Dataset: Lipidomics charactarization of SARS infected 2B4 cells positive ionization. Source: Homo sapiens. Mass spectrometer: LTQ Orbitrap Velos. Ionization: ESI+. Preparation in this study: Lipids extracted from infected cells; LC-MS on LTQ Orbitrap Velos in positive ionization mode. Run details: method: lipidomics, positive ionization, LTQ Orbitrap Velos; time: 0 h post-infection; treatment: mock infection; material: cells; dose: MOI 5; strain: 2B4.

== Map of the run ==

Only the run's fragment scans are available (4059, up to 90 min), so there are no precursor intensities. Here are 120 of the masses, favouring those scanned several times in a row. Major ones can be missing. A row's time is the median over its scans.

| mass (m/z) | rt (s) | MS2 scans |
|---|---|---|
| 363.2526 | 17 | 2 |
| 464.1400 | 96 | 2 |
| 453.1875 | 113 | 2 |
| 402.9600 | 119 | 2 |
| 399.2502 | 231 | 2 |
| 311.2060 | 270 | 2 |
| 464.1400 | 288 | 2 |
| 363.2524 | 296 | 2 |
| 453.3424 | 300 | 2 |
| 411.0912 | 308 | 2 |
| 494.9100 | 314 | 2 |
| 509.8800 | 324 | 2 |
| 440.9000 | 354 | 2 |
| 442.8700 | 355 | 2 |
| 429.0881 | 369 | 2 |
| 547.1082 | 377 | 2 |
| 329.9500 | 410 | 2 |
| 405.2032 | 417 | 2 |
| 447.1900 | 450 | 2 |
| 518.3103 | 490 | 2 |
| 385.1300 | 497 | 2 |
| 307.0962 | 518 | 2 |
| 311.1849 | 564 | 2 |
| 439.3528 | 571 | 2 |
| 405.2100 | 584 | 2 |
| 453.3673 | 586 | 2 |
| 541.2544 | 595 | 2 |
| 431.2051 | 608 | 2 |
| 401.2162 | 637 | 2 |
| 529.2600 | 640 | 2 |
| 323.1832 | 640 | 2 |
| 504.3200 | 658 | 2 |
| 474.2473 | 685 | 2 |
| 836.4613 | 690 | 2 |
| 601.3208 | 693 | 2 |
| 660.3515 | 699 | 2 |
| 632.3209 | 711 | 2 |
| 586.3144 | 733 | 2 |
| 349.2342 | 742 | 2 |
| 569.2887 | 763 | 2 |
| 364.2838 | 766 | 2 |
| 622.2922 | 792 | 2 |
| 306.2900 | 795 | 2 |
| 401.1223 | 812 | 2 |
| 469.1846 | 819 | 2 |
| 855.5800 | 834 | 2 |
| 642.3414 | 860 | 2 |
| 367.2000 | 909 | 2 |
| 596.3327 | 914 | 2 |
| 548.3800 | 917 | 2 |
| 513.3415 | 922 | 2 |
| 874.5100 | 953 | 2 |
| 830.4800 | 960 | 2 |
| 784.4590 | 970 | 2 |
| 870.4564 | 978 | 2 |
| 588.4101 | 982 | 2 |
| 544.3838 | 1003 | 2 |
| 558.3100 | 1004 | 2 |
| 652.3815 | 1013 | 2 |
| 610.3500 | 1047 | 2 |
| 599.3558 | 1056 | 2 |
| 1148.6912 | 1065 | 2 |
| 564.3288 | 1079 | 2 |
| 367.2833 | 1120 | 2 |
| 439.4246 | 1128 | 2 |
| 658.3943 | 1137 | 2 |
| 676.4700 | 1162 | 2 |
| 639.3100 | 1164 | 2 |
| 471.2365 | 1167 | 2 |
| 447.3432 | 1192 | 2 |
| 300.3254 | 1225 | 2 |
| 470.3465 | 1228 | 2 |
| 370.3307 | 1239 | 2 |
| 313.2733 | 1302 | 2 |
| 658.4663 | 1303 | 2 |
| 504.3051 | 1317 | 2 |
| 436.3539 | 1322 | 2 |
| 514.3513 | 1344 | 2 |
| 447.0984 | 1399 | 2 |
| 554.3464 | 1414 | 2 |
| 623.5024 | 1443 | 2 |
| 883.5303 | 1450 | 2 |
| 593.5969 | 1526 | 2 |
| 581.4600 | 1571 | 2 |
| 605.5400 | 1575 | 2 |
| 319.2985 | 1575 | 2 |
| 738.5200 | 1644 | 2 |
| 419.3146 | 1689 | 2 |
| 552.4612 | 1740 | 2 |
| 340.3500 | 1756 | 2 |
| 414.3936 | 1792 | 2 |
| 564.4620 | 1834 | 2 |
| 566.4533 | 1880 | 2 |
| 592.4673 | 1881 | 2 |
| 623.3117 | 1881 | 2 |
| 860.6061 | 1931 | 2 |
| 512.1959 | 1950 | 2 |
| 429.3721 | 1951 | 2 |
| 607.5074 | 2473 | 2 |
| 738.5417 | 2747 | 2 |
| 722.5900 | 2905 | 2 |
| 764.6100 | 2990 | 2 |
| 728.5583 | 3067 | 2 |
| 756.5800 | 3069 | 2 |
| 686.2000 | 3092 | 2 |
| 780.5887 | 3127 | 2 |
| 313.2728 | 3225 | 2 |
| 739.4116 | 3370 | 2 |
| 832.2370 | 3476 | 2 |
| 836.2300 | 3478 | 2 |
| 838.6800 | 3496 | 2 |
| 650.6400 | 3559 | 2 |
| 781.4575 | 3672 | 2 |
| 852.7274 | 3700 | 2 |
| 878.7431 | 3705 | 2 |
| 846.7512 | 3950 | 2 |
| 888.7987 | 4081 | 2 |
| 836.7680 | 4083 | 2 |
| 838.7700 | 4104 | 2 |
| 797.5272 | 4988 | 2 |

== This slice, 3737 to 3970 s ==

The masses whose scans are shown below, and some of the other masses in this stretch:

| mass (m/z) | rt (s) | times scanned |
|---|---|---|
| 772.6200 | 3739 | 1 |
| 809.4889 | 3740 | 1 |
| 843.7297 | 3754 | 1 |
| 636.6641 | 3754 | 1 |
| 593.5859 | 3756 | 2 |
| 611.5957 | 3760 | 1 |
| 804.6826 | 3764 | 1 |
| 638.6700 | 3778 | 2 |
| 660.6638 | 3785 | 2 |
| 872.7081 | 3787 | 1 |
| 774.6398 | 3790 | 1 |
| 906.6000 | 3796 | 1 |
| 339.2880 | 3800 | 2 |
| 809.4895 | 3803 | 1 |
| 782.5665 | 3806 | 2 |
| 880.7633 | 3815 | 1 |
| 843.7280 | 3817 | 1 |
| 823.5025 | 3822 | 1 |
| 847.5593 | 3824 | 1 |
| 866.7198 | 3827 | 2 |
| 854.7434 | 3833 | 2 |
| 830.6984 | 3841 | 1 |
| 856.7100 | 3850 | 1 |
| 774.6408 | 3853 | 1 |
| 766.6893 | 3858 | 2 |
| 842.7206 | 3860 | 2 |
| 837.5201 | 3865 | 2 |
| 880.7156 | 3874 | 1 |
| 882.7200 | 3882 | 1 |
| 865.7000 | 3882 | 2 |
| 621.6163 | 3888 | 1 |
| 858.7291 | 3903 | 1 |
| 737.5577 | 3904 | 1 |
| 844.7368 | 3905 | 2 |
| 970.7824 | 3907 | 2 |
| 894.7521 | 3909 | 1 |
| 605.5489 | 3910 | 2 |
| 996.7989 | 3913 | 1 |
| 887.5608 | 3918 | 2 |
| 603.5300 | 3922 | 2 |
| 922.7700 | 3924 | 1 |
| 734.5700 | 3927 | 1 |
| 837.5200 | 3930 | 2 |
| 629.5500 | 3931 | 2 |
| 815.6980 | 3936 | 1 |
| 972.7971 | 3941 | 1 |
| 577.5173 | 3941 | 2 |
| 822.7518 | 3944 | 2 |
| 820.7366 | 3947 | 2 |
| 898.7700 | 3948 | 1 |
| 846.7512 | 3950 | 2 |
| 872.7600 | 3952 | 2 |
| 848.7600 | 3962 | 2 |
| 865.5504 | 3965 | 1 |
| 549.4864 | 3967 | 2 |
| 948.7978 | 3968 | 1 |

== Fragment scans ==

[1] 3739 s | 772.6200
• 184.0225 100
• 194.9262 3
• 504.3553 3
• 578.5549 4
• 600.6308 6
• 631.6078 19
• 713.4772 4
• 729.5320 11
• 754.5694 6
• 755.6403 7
Best ion formula, uncertain: C44H87NO7P+. A better scan would help confirm this.

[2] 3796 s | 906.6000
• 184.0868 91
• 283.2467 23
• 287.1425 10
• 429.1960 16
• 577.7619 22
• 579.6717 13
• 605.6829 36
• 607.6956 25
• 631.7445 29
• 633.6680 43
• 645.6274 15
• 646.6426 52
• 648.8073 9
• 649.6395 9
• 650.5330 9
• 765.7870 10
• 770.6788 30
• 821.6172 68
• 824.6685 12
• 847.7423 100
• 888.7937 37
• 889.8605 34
Best ion formula, uncertain: C47H87NO13P+. What was isolated is the M+2 isotope of that ion.

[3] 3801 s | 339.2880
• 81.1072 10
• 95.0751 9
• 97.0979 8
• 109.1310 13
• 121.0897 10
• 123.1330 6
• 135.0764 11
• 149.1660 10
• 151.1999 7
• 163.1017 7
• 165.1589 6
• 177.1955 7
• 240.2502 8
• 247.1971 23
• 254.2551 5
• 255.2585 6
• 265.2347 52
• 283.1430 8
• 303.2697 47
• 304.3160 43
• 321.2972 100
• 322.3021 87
Composition C21H39O3+; not identified further. A better scan would help confirm this. Much of the strong signal is not assigned to this ion.

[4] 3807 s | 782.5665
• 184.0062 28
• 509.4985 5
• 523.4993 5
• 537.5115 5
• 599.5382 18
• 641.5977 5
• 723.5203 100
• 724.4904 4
Composition C42H82NNaO8P+; not identified further. A better scan would help confirm this.

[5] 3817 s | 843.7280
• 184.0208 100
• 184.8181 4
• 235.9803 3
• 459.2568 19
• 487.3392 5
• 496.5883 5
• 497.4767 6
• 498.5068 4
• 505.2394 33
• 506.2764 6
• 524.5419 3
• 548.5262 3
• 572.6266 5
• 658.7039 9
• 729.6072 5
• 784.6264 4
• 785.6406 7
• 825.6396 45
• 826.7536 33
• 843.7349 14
Best ion formula, uncertain: C49H100N2O6P+. A better scan would help confirm this. Much of the strong signal is not assigned to this ion.

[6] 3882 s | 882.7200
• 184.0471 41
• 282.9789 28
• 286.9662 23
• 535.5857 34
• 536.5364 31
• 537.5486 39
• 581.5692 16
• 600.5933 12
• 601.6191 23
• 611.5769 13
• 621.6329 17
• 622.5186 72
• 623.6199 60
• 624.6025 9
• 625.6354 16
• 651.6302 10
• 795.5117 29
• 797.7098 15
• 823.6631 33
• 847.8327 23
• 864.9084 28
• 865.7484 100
Best ion formula, uncertain: C52H99NO7P+. What was isolated is the M+2 isotope of that ion.

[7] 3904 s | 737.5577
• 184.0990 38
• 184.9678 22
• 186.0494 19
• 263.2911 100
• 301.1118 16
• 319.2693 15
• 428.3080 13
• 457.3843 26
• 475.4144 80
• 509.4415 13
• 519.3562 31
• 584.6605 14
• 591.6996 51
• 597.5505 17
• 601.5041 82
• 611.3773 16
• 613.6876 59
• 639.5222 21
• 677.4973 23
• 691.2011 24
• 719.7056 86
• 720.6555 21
Best ion formula, uncertain: C42H78N2O6P+. A better scan would help confirm this.

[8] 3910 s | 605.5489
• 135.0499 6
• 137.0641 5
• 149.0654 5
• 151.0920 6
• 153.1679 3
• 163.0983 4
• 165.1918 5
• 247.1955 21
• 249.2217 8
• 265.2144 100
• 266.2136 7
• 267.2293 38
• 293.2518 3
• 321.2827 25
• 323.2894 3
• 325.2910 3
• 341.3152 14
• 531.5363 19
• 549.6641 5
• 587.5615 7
Composition C39H73O4+; not identified further. A better scan would help confirm this.

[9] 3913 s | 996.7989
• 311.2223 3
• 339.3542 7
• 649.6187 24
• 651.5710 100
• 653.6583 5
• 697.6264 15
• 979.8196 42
Best ion formula, uncertain: C65H106NO6+.
Peak assignments:
- 697.6264 C50H81O+
- 653.6583 C46H85O+
- 651.5710 C44H75O3+

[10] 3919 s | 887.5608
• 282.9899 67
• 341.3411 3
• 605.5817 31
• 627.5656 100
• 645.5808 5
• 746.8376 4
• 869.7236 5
Likely formula C45H85O13P ([M+Na]+, ion C45H85NaO13P+). Class: Glycerophospholipids. A better scan would help confirm this.
Peak assignments:
- 627.5656 C40H76NaO3+
- 605.5817 C38H78NaO3+

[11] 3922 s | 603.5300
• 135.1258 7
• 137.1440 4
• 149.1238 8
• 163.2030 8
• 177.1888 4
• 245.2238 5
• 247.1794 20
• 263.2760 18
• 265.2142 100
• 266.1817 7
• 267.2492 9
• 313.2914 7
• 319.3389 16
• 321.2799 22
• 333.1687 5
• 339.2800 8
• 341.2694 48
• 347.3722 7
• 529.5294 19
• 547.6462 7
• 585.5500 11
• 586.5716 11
Composition C39H71O4+; not identified further. A better scan would help confirm this.

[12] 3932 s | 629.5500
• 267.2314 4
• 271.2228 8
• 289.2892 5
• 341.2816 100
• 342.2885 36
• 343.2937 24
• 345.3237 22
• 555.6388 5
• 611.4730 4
Best ion formula, uncertain: C41H73O4+.

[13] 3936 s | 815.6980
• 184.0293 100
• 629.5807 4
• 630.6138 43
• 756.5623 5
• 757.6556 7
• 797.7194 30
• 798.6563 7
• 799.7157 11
Best ion formula, uncertain: C47H96N2O6P+.

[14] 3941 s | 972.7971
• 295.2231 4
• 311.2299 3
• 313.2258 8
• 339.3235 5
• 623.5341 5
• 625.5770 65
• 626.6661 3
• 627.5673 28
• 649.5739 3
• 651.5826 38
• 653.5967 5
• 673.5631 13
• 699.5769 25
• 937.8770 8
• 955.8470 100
Best ion formula, uncertain: C63H106NO6+.
Peak assignments:
- 699.5769 C44H77NO5+•
- 673.5631 C42H75NO5+•
- 651.5826 C48H75+
- 625.5770 C39H77O5+

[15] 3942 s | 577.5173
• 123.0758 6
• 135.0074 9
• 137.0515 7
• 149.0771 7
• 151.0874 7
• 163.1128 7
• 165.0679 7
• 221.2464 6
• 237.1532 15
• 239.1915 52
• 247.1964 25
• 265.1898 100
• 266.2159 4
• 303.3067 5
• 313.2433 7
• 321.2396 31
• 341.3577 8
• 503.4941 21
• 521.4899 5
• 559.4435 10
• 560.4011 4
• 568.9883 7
Composition C37H69O4+; not identified further. A better scan would help confirm this. Much of the strong signal is not assigned to this ion.

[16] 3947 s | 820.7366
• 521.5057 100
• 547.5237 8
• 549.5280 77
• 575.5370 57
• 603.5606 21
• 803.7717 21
Composition C51H98NO6+; not identified further. A better scan would help confirm this.

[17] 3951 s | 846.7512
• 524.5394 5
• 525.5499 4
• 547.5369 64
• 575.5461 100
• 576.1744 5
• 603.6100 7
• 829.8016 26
Best ion formula, uncertain: C53H100NO6+. A better scan would help confirm this.

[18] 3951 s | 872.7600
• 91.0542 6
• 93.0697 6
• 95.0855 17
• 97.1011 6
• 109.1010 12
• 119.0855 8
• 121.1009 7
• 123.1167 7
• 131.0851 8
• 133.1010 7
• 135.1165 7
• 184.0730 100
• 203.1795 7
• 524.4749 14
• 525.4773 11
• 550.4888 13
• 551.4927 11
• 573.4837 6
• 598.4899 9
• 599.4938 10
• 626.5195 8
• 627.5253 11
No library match. No confident formula. By mass alone: 135.1165 C10H15+, 133.1010 C10H13+, 131.0851 C10H11+, 123.1167 C9H15+, 121.1009 C9H13+, 119.0855 C9H11+, 109.1010 C8H13+, 97.1011 C7H13+, 95.0855 C7H11+, 93.0697 C7H9+, 91.0542 C7H7+.

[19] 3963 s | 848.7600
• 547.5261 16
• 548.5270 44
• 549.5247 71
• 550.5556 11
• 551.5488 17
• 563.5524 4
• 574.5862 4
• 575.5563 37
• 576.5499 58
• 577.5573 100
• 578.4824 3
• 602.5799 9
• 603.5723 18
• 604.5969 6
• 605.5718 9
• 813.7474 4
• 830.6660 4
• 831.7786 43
Best ion formula, uncertain: C53H100NO6+. What was isolated is the M+2 isotope of that ion.

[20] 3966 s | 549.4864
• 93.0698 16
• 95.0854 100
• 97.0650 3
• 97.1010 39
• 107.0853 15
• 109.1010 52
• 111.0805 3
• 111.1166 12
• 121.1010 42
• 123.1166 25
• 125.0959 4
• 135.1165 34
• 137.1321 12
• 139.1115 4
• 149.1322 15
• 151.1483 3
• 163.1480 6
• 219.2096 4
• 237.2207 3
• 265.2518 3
Composition C35H65O4+; not identified further. Class: Glycerolipids.
Peak assignments:
- 219.2096 C16H27+
- 163.1480 C12H19+
- 149.1322 C11H17+
- 137.1321 C10H17+
- 135.1165 C10H15+
- 123.1166 C9H15+
- 121.1010 C9H13+
- 111.1166 C8H15+
- 109.1010 C8H13+
- 107.0853 C8H11+
- 97.1010 C7H13+
- 95.0854 C7H11+
- 93.0698 C7H9+

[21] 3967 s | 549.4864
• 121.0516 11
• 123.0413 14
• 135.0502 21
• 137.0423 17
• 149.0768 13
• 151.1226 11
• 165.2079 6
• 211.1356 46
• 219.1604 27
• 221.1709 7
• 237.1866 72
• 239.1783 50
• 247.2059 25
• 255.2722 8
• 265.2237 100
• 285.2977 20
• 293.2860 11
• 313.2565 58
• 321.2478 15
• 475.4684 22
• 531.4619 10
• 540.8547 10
Composition C35H65O4+; not identified further. A better scan would help confirm this.

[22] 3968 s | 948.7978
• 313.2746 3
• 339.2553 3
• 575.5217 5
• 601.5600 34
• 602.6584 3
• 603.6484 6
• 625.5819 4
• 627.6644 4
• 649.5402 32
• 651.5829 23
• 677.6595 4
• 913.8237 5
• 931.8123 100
Best ion formula, uncertain: C61H106NO6+. A better scan would help confirm this. Much of the strong signal is not assigned to this ion.

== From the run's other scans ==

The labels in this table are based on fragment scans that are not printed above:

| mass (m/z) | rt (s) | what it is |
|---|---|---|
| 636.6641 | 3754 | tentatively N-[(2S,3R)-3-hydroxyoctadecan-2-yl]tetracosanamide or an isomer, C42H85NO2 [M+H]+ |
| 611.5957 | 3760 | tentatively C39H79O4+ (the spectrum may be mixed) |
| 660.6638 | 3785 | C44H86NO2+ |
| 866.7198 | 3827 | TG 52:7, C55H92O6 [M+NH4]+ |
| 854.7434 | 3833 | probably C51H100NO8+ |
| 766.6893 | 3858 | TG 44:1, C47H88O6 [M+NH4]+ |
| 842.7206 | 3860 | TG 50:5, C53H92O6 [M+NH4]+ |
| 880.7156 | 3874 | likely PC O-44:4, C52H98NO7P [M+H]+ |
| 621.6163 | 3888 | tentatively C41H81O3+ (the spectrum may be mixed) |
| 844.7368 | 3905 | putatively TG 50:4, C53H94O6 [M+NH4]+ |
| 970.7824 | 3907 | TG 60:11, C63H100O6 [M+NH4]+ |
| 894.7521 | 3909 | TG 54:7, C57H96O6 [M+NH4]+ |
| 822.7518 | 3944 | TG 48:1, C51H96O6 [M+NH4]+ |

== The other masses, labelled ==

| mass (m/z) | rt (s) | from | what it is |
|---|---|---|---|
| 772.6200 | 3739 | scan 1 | tentatively C44H87NO7P+ |
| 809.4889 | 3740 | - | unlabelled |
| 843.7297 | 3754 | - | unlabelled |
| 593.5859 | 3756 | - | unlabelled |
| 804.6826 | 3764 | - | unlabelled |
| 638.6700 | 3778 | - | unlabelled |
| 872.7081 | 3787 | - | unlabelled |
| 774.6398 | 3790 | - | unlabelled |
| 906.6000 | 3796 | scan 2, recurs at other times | perhaps an isotope peak of C47H87NO13P+ (perhaps background, or a peak's tail) |
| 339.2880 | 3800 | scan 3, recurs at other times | probably C21H39O3+ (the spectrum may be mixed) (perhaps background, or a peak's tail) |
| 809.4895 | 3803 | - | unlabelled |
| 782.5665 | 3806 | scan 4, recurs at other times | probably C42H82NNaO8P+ (perhaps background, or a peak's tail) |
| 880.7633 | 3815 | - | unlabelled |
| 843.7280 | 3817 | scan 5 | tentatively C49H100N2O6P+ (the spectrum may be mixed) |
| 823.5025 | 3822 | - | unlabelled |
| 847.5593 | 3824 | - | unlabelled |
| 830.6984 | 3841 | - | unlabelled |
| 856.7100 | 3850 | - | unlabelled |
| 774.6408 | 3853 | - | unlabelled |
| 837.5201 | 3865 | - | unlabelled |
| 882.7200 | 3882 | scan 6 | perhaps an isotope peak of C52H99NO7P+ |
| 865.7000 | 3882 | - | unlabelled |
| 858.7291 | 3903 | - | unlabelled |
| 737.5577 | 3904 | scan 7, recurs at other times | tentatively C42H78N2O6P+ (perhaps background, or a peak's tail) |
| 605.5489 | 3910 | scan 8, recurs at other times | probably C39H73O4+ (perhaps background, or a peak's tail) |
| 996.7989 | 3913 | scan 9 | tentatively C65H106NO6+ |
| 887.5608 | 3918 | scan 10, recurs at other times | probably C45H85O13P [M+Na]+ (perhaps background, or a peak's tail) |
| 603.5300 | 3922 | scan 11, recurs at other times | probably C39H71O4+ (perhaps background, or a peak's tail) |
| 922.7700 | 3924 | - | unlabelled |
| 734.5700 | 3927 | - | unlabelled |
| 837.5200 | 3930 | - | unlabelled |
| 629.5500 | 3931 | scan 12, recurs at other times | tentatively C41H73O4+ (perhaps background, or a peak's tail) |
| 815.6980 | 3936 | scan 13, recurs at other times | tentatively C47H96N2O6P+ (perhaps background, or a peak's tail) |
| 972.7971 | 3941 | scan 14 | tentatively C63H106NO6+ |
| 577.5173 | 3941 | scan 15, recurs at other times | probably C37H69O4+ (the spectrum may be mixed) (perhaps background, or a peak's tail) |
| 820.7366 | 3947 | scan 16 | probably C51H98NO6+ |
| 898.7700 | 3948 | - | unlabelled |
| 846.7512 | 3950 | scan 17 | tentatively C53H100NO6+ |
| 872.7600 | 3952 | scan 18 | unlabelled |
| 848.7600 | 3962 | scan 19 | perhaps an isotope peak of C53H100NO6+ |
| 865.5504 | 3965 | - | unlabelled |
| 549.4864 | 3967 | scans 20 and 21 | C35H65O4+ |
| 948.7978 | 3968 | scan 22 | tentatively C61H106NO6+ (the spectrum may be mixed) |